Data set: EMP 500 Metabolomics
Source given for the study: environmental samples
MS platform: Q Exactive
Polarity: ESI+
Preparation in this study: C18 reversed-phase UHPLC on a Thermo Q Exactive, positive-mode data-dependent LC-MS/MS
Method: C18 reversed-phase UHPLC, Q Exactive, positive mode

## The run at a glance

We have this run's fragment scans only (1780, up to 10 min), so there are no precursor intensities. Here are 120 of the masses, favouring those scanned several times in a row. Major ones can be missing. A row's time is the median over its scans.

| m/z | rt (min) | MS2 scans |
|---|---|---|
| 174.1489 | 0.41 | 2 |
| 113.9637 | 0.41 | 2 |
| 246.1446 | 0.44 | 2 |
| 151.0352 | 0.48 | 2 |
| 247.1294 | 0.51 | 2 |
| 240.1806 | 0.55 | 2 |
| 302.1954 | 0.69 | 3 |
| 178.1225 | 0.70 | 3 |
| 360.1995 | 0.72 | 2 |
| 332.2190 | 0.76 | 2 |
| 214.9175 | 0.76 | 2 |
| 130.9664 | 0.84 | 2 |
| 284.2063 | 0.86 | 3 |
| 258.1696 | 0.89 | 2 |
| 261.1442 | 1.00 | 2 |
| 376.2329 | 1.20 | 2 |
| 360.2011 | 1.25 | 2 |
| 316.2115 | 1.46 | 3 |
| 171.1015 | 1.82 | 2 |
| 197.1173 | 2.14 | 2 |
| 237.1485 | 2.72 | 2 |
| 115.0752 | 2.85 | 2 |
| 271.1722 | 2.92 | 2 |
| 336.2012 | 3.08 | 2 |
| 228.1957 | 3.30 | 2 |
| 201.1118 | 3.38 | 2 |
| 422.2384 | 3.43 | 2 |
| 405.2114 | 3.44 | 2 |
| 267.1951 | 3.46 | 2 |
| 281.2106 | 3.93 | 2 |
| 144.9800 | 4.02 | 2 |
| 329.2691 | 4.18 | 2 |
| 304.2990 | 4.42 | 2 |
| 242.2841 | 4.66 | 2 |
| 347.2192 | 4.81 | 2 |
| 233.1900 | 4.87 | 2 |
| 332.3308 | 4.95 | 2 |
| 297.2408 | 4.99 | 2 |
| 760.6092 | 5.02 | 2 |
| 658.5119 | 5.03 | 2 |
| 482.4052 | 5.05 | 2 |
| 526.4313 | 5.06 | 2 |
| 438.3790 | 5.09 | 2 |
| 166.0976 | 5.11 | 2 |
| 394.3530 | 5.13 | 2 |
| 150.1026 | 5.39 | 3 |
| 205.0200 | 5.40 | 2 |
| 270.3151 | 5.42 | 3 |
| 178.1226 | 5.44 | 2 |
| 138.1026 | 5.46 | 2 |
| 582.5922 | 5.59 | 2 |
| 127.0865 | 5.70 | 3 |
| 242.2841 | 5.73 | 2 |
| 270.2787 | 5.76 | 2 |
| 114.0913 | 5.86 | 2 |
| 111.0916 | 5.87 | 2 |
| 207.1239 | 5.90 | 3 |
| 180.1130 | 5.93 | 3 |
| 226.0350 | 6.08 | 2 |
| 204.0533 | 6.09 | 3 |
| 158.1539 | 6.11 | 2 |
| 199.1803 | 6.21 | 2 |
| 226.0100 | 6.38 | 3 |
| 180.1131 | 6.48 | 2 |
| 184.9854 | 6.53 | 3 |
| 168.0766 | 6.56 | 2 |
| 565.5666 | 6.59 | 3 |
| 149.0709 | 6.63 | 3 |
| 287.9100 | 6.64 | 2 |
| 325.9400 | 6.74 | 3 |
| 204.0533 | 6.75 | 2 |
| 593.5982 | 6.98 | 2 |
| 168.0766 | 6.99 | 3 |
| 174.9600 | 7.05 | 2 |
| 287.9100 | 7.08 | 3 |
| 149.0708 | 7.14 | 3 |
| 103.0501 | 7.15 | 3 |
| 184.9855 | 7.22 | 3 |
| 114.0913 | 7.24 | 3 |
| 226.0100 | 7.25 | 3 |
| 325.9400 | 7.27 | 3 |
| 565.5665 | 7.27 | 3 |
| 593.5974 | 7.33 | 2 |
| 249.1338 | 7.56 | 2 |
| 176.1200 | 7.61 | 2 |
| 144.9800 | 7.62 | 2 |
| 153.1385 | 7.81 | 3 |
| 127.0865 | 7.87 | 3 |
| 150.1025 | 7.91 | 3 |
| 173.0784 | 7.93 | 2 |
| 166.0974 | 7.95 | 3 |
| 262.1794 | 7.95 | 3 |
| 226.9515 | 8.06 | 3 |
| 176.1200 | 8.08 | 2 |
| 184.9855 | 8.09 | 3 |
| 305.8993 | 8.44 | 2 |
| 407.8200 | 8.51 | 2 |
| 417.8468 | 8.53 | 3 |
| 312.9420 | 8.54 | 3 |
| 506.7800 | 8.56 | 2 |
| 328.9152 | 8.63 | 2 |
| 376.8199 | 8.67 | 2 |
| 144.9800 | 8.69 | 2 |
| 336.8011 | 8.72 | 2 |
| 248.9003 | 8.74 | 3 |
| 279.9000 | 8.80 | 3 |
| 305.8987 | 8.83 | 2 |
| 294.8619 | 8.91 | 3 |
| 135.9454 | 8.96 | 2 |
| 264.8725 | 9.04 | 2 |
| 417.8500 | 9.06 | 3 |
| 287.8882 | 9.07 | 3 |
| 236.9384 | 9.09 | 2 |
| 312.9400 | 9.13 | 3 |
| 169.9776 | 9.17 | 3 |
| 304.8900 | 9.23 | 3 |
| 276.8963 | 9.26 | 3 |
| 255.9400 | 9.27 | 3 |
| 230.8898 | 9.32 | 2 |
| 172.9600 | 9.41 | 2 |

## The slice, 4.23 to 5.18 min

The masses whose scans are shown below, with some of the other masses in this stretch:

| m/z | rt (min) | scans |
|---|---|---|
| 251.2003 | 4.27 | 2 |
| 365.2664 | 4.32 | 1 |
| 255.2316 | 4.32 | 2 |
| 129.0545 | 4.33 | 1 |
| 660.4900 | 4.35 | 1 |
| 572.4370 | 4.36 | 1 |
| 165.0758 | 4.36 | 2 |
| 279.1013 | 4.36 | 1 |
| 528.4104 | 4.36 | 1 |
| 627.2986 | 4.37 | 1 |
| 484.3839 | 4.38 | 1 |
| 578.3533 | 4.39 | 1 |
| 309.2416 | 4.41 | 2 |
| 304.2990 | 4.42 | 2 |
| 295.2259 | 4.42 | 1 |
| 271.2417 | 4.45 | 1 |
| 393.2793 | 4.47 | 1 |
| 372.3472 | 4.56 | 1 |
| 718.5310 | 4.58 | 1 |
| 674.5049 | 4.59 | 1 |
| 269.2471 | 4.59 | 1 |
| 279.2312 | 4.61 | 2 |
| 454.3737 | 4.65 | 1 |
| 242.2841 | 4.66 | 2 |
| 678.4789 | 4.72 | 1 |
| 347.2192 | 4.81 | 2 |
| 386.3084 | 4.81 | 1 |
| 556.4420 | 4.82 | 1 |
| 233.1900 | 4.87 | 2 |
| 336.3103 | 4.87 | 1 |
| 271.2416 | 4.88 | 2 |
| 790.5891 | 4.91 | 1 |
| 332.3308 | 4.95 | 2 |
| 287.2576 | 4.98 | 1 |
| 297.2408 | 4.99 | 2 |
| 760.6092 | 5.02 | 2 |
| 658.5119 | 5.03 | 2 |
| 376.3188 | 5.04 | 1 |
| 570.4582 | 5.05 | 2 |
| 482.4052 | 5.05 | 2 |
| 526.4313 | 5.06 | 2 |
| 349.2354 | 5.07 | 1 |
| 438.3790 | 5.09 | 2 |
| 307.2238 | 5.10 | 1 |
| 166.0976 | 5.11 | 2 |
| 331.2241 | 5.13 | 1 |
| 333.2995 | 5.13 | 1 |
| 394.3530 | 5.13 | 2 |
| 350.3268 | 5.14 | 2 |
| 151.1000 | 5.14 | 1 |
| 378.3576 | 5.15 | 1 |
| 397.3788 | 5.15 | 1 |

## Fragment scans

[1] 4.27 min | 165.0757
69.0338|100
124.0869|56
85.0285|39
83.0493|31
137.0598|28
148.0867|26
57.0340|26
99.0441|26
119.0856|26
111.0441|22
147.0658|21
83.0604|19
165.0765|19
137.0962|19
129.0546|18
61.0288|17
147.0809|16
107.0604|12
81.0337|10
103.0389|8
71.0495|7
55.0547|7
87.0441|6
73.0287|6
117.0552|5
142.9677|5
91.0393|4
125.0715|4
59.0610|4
Likely formula C6H12O5 ([M+H]+, ion C6H13O5+). (p = 0.90). Class: Organooxygen compounds.
Peak formulas, by exact mass:
165.0765: precursor
147.0658: C6H11O4+ loss of H2O
129.0546: C6H9O3+ loss of 2 H2O
117.0552: C5H9O3+ loss of CH4O2
111.0441: C6H7O2+ loss of 3 H2O
103.0389: C4H7O3+ loss of C2H6O2
99.0441: C5H7O2+
91.0393: C3H7O3+ loss of C3H6O2
87.0441: C4H7O2+ loss of C2H6O3
85.0285: C4H5O2+
83.0493: C5H7O+
81.0337: C5H5O+
73.0287: C3H5O2+ loss of C3H8O3
71.0495: C4H7O+ loss of C2H6O4
69.0338: C4H5O+
61.0288: C2H5O2+
57.0340: C3H5O+
55.0547: C4H7+
Possible structures (probability):
1,5-anhydro-glucitol, OCC1OCC(O)C(O)C1O as [M+H]+ (6%)
2-[(1R)-1,2-dihydroxyethyl]oxolane-3,4-diol, OCC(O)C1OCC(O)C1O as [M+H]+ (5%)
Mannitol, OCC(O)C(O)C(O)C(O)CO as [M+H-H2O]+ (4%)
Arabino-2-deoxyhexose, OCC1OC(O)CC(O)C1O as [M+H]+ (4%)
not listed (81%)

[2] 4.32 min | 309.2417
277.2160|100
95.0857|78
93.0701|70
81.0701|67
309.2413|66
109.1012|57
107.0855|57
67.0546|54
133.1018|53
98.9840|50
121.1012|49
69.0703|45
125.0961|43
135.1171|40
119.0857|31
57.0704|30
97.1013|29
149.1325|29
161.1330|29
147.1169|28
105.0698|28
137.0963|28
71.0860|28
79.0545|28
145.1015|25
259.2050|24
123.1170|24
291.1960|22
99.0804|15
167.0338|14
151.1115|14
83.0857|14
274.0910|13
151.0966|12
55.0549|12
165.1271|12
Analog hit: FA 18:1;O methyl ester | [M+H-H2O]+ | delta +13.9793 | +O -H2. (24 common, 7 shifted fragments) Ion formula C19H33O3+. The link is tentative.
Peak formulas, by exact mass:
309.2413: precursor
277.2160: C18H29O2+ loss of CH4O
259.2050: C18H27O+
165.1271: C11H17O+
161.1330: C12H17+
151.1115: C10H15O+
149.1325: C11H17+
147.1169: C11H15+
137.0963: C9H13O+
135.1171: C10H15+
133.1018: C10H13+
125.0961: C8H13O+
123.1170: C9H15+
121.1012: C9H13+
119.0857: C9H11+
109.1012: C8H13+
107.0855: C8H11+
105.0698: C8H9+
99.0804: C6H11O+
97.1013: C7H13+
95.0857: C7H11+
93.0701: C7H9+
83.0857: C6H11+
81.0701: C6H9+
79.0545: C6H7+
71.0860: C5H11+
69.0703: C5H9+
67.0546: C5H7+
57.0704: C4H9+
55.0549: C4H7+

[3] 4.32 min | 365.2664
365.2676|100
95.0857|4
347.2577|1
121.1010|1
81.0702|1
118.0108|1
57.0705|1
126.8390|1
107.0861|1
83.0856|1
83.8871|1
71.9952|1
Tentative composition C20H38NaO4+. (p = 0.62).
Peak formulas, by exact mass:
365.2676: precursor
121.1010: C9H13+
107.0861: C8H11+
95.0857: C7H11+
83.0856: C6H11+
81.0702: C6H9+
57.0705: C4H9+

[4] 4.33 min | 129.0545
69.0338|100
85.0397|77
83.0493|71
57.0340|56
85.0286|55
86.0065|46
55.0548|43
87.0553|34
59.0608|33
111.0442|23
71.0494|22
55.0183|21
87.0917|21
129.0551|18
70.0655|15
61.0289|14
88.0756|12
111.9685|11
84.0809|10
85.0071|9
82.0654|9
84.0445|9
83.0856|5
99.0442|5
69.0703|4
Neutral losses: H2O to 111.0442, CH2O2 to 83.0493, C2H4O2 to 69.0338, C2H2O3 to 55.0548. Low-mass fragments fit 111.0442 C6H7O2+, 99.0442 C5H7O2+, 87.0553 C3H7N2O+, 85.0397 C3H5N2O+, 85.0286 C4H5O2+, 84.0445 C4H6NO+, 83.0493 C5H7O+, 71.0494 C4H7O+, 69.0338 C4H5O+, 61.0289 C2H5O2+, 59.0608 C2H7N2+, 57.0340 C3H5O+, 55.0548 C4H7+, 55.0183 C3H3O+.

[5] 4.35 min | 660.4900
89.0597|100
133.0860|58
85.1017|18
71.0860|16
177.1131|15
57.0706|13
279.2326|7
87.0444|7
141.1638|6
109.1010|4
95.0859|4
Tentatively CCCCCCCCCCOCCOCCOCCOCCOCCOCCOCCOCCOCCOCCOCCO or a related isomer (C32H66O12, [M+NH4]+). (p = 0.52). Class: Organooxygen compounds.
Peak formulas, by exact mass:
279.2326: C18H31O2+
177.1131: C8H17O4+
141.1638: C10H21+
133.0860: C6H13O3+
109.1010: C8H13+
95.0859: C7H11+
89.0597: C4H9O2+
87.0444: C4H7O2+
85.1017: C6H13+
71.0860: C5H11+
57.0706: C4H9+

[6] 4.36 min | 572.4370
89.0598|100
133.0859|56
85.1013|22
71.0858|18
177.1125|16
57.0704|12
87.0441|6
Tentatively CCCCCCCCCCOCCOCCOCCOCCOCCOCCOCCOCCOCCO or a related isomer (C28H58O10, [M+NH4]+). (p = 0.53). Class: Organooxygen compounds.
Peak formulas, by exact mass:
177.1125: C8H17O4+
133.0859: C6H13O3+
89.0598: C4H9O2+
87.0441: C4H7O2+
85.1013: C6H13+
71.0858: C5H11+
57.0704: C4H9+

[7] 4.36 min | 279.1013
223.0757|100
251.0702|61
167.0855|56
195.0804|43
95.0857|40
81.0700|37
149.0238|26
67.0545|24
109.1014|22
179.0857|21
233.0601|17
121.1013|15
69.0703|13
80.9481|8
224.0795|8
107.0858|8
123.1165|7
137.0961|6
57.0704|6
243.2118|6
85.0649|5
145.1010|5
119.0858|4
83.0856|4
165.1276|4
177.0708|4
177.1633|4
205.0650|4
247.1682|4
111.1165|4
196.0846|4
Likely formula C18H14O3 ([M+H]+, ion C18H15O3+). (p = 0.80).
Peak formulas, by exact mass:
251.0702: C16H11O3+ loss of C2H4
233.0601: C16H9O2+ loss of C2H6O
223.0757: C15H11O2+ loss of C3H4O
205.0650: C15H9O+ loss of C3H6O2
195.0804: C14H11O+ loss of C4H4O2
179.0857: C14H11+
177.0708: C14H9+
167.0855: C13H11+
149.0238: C8H5O3+
81.0700: C6H9+
67.0545: C5H7+
Possible structures (probability):
2-ethoxy-3-phenylnaphthalene-1,4-dione, CCOC1=C(c2ccccc2)C(=O)c2ccccc2C1=O as [M+H]+ (49%)
2-ethoxy-6-phenylnaphthalene-1,4-dione, CCOC1=CC(=O)c2cc(-c3ccccc3)ccc2C1=O as [M+H]+ (7%)
ethyl 2-[3-(2-hydroxyphenyl)prop-2-enoyl]benzoate, CCOC(=O)c1ccccc1C(=O)C=Cc1ccccc1O as [M+H-H2O]+ (4%)
CCOC1=C(c2ccccc2)C(=O)C(=O)c2ccccc21 as [M+H]+ (in silico) (3%)
not listed (37%)

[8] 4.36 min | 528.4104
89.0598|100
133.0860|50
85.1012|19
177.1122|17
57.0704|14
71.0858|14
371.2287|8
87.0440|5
Likely CCCCCCCCCCOCCOCCOCCOCCOCCOCCOCCOCCO or a close isomer (C26H54O9, [M+NH4]+). (p = 0.71). Class: Organooxygen compounds.
Peak formulas, by exact mass:
371.2287: C16H35O9+
177.1122: C8H17O4+
133.0860: C6H13O3+
89.0598: C4H9O2+
87.0440: C4H7O2+
85.1012: C6H13+
71.0858: C5H11+
57.0704: C4H9+

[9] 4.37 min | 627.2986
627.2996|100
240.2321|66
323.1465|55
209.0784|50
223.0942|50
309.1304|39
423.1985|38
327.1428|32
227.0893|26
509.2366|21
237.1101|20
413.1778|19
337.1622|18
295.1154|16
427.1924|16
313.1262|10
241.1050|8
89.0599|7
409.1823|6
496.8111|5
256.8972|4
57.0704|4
Likely formula C29H48O13 ([M+Na]+, ion C29H48NaO13+). (p = 0.90).
Peak formulas, by exact mass:
627.2996: precursor
427.1924: C19H32NaO9+
423.1985: C20H32NaO8+
413.1778: C18H30NaO9+
409.1823: C19H30NaO8+
337.1622: C16H26NaO6+
323.1465: C15H24NaO6+
313.1262: C13H22NaO7+
309.1304: C14H22NaO6+
295.1154: C13H20NaO6+
241.1050: C10H18NaO5+
237.1101: C11H18NaO4+
227.0893: C9H16NaO5+
223.0942: C10H16NaO4+
209.0784: C9H14NaO4+
89.0599: C4H9O2+
57.0704: C4H9+

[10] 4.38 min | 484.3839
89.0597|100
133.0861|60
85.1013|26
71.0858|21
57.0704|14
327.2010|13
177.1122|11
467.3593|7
Tentatively CCCCCCCCCCOCCOCCOCCOCCOCCOCCOCCO or a related isomer (C24H50O8, [M+NH4]+). (p = 0.67). Class: Organooxygen compounds.
Peak formulas, by exact mass:
467.3593: C24H51O8+ loss of NH3
327.2010: C14H31O8+
177.1122: C8H17O4+
133.0861: C6H13O3+
89.0597: C4H9O2+
85.1013: C6H13+
71.0858: C5H11+
57.0704: C4H9+

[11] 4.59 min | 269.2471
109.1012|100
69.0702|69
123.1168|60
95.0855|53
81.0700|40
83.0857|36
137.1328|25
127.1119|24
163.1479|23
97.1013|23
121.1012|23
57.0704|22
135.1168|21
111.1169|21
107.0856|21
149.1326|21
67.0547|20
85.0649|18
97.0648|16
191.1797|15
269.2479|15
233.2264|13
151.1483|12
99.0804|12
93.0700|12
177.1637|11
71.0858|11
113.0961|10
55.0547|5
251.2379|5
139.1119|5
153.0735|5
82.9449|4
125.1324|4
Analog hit: FA 18:1 | [M+H]+ | delta -14.0157 | -CH2. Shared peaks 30, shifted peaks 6. Formula C17H32O2, [M+H]+. Likely change: one CH2 fewer (demethylated form or lower homolog). The formula is firmer than the structure.
Peak formulas, by exact mass:
269.2479: precursor
251.2379: C17H31O+ loss of H2O
233.2264: C17H29+ loss of 2 H2O
191.1797: C14H23+
151.1483: C11H19+
139.1119: C9H15O+
137.1328: C10H17+
135.1168: C10H15+
127.1119: C8H15O+
123.1168: C9H15+
121.1012: C9H13+
113.0961: C7H13O+
111.1169: C8H15+
109.1012: C8H13+
107.0856: C8H11+
99.0804: C6H11O+
97.1013: C7H13+
97.0648: C6H9O+
95.0855: C7H11+
93.0700: C7H9+
85.0649: C5H9O+
83.0857: C6H11+
81.0700: C6H9+
71.0858: C5H11+
69.0702: C5H9+
67.0547: C5H7+
57.0704: C4H9+
55.0547: C4H7+

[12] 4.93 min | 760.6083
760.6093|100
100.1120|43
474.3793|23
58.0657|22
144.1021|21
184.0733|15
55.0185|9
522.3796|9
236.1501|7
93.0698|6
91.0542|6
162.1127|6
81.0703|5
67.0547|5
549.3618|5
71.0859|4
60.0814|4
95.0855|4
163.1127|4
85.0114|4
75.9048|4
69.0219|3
Fragments are those of a DGTS or DGTA betaine lipid. Mass fits DGTS 36:4, C46H81NO7, as [M+H]+.
Peak formulas, by exact mass:
760.6093: precursor
522.3796: C30H52NO6+
474.3793: C26H52NO6+
236.1501: C10H22NO5+
163.1127: C11H15O+
162.1127: C7H16NO3+
144.1021: C7H14NO2+
100.1120: C6H14N+
95.0855: C7H11+
93.0698: C7H9+
91.0542: C7H7+
81.0703: C6H9+
71.0859: C5H11+
67.0547: C5H7+
58.0657: C3H8N+
55.0185: C3H3O+

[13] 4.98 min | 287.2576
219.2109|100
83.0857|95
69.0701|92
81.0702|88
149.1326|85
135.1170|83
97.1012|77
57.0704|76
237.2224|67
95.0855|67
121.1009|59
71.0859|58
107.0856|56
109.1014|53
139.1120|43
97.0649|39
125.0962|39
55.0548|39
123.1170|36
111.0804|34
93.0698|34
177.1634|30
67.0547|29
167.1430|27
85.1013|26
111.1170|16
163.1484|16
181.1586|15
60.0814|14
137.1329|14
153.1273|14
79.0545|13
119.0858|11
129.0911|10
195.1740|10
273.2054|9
Likely formula C17H34O3 ([M+H]+, ion C17H35O3+). (p = 0.99).
Peak formulas, by exact mass:
237.2224: C16H29O+
219.2109: C16H27+
153.1273: C10H17O+
149.1326: C11H17+
139.1120: C9H15O+
137.1329: C10H17+
135.1170: C10H15+
129.0911: C7H13O2+
125.0962: C8H13O+
123.1170: C9H15+
121.1009: C9H13+
119.0858: C9H11+
111.1170: C8H15+
111.0804: C7H11O+
109.1014: C8H13+
107.0856: C8H11+
97.1012: C7H13+
97.0649: C6H9O+
95.0855: C7H11+
93.0698: C7H9+
85.1013: C6H13+
83.0857: C6H11+
81.0702: C6H9+
79.0545: C6H7+
71.0859: C5H11+
69.0701: C5H9+
67.0547: C5H7+
57.0704: C4H9+
55.0548: C4H7+
Possible structures for C17H34O3 [M+H]+ (probability):
methyl 10-hydroxyhexadecanoate, CCCCCCC(O)CCCCCCCCC(=O)OC (5%)
methyl 9-hydroxyhexadecanoate, CCCCCCCC(O)CCCCCCCC(=O)OC (5%)
Methyl 16-hydroxyhexadecanoate, COC(=O)CCCCCCCCCCCCCCCO (4%)
methyl 8-hydroxyhexadecanoate, CCCCCCCCC(O)CCCCCCC(=O)OC (3%)
methyl 7-hydroxyhexadecanoate, CCCCCCCCCC(O)CCCCCC(=O)OC (3%)
not listed (80%)

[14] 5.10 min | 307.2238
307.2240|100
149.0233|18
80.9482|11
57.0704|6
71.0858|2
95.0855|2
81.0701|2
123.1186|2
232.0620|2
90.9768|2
Ion formula C17H32NaO3+; adduct and structure open. Another ion of the same compound would help confirm this.

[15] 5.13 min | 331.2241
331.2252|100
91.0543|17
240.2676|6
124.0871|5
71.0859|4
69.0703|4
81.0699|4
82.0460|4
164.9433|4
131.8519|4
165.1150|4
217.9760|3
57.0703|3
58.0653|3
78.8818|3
Ion formula C19H32NaO3+; adduct and structure open. Another ion of the same compound would help confirm this.

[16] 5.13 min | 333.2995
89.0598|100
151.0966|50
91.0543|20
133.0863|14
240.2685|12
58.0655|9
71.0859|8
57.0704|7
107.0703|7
Tentatively 2-[2-(2-tridecoxyethoxy)ethoxy]ethanol, CCCCCCCCCCCCCOCCOCCOCCO or a related isomer (C19H40O4, [M+H]+). (p = 0.60). Class: Organooxygen compounds.
Peak formulas, by exact mass:
151.0966: C6H15O4+
107.0703: C4H11O3+
91.0543: C7H7+
71.0859: C5H11+
57.0704: C4H9+

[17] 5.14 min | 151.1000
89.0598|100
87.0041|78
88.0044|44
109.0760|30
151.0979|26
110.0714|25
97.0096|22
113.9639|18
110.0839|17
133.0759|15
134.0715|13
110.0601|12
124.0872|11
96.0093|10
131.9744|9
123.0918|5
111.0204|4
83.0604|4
Low-mass fragments fit 134.0715 C7H8N3+, 124.0872 C6H10N3+, 110.0601 C6H8NO+.

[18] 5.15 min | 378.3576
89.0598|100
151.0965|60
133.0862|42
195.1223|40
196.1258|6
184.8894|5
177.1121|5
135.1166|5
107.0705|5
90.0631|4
Tentative composition C21H48NO4+. (p = 0.62).
Peak formulas, by exact mass:
151.0965: C6H15O4+
135.1166: C10H15+
107.0705: C4H11O3+
Possible structures for C21H44O4 [M+NH4]+ (probability):
2-[2-(2-pentadecoxyethoxy)ethoxy]ethanol, CCCCCCCCCCCCCCCOCCOCCOCCO (47%)
not listed (53%)

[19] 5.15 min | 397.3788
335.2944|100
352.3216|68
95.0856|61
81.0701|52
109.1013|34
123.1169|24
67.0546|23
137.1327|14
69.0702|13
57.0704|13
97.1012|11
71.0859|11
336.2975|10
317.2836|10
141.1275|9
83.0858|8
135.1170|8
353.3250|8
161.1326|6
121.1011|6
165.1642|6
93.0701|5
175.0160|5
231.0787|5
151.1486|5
Neutral losses: C2H7N to 352.3216. Low-mass fragments fit 165.1642 C12H21+, 161.1326 C12H17+, 151.1486 C11H19+, 141.1275 C9H17O+, 137.1327 C10H17+, 135.1170 C10H15+, 123.1169 C9H15+, 121.1011 C9H13+, 109.1013 C8H13+, 97.1012 C7H13+, 95.0856 C7H11+, 93.0701 C7H9+, 83.0858 C6H11+, 81.0701 C6H9+, 71.0859 C5H11+, 69.0702 C5H9+, 67.0546 C5H7+, 57.0704 C4H9+. Candidate ion formulas, none certain: C24H49N2O2+ 0.28.

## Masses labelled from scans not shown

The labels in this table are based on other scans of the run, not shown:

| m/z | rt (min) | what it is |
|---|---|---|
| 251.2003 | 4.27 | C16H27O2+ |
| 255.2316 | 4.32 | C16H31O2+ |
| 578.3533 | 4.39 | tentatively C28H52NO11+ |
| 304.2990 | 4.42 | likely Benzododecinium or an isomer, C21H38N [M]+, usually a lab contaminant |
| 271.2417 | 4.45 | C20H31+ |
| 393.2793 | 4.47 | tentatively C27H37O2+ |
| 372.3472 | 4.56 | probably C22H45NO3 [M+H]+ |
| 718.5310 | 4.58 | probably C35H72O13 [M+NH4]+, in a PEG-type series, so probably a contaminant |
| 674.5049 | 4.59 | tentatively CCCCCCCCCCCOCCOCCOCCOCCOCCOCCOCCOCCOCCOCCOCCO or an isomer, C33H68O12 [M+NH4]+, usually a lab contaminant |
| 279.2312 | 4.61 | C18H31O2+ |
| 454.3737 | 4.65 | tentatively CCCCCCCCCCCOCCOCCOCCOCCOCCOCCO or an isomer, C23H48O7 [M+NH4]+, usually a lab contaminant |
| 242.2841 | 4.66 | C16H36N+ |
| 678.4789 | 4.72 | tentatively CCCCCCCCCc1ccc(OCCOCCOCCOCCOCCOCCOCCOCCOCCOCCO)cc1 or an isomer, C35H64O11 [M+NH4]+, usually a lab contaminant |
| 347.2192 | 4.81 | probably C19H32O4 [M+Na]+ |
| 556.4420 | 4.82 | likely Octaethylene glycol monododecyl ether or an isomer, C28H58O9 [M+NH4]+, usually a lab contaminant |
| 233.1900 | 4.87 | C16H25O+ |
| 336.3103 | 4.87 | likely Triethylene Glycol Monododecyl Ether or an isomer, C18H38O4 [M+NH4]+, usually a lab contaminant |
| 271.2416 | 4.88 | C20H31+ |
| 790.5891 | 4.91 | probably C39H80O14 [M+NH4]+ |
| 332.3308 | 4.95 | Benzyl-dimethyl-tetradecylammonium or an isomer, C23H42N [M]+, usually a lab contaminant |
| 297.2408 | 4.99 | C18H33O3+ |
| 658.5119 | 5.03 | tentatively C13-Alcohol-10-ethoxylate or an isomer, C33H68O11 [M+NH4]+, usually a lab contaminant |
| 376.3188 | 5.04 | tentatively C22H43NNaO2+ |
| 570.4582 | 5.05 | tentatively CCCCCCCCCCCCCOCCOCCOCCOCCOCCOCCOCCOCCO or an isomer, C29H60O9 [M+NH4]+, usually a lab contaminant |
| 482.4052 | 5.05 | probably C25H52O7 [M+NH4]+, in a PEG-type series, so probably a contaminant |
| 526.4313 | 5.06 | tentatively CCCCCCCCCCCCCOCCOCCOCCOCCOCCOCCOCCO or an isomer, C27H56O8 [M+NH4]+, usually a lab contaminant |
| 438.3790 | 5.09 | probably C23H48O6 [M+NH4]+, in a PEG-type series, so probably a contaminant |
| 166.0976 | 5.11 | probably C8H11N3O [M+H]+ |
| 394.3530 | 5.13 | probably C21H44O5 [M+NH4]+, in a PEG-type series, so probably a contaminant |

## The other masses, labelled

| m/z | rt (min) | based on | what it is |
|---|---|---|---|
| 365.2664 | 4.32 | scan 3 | tentatively C20H38NaO4+ |
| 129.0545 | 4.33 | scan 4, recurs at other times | unassigned (perhaps background, or a peak's tail) |
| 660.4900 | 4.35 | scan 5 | tentatively CCCCCCCCCCOCCOCCOCCOCCOCCOCCOCCOCCOCCOCCOCCO or an isomer, C32H66O12 [M+NH4]+, usually a lab contaminant |
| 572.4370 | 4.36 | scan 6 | tentatively CCCCCCCCCCOCCOCCOCCOCCOCCOCCOCCOCCOCCO or an isomer, C28H58O10 [M+NH4]+, usually a lab contaminant |
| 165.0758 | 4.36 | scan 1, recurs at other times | probably C6H12O5 [M+H]+ (perhaps background, or a peak's tail) |
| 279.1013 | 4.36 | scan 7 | probably C18H14O3 [M+H]+ |
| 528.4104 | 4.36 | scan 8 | likely CCCCCCCCCCOCCOCCOCCOCCOCCOCCOCCOCCO or an isomer, C26H54O9 [M+NH4]+, usually a lab contaminant |
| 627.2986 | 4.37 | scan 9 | probably C29H48O13 [M+Na]+ |
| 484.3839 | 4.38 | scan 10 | tentatively CCCCCCCCCCOCCOCCOCCOCCOCCOCCOCCO or an isomer, C24H50O8 [M+NH4]+, usually a lab contaminant |
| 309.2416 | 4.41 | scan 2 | C19H33O3+ |
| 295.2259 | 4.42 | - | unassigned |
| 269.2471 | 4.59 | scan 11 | probably C17H32O2 [M+H]+ |
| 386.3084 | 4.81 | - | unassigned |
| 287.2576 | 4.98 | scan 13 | probably C17H34O3 [M+H]+ |
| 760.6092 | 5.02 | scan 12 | DGTS 36:4, C46H81NO7 [M+H]+ |
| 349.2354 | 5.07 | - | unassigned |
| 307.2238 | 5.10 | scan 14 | probably C17H32NaO3+ |
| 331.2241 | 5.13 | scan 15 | probably C19H32NaO3+ |
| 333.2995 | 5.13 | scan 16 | tentatively 2-[2-(2-tridecoxyethoxy)ethoxy]ethanol or an isomer, C19H40O4 [M+H]+, usually a lab contaminant |
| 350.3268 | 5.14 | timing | probably [M+NH4]+ of the molecule that gives 333.2995 (tentatively 2-[2-(2-tridecoxyethoxy)ethoxy]ethanol or an isomer), usually a lab contaminant |
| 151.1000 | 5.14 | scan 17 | unassigned |
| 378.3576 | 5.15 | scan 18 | tentatively C21H48NO4+ |
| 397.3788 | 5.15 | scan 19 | unassigned |

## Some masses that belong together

- At 5.13 min, 2 masses probably come from one molecule, tentatively 2-[2-(2-tridecoxyethoxy)ethoxy]ethanol or an isomer (C19H40O4), usually a lab contaminant: 333.2995 [M+H]+ and 350.3268 [M+NH4]+.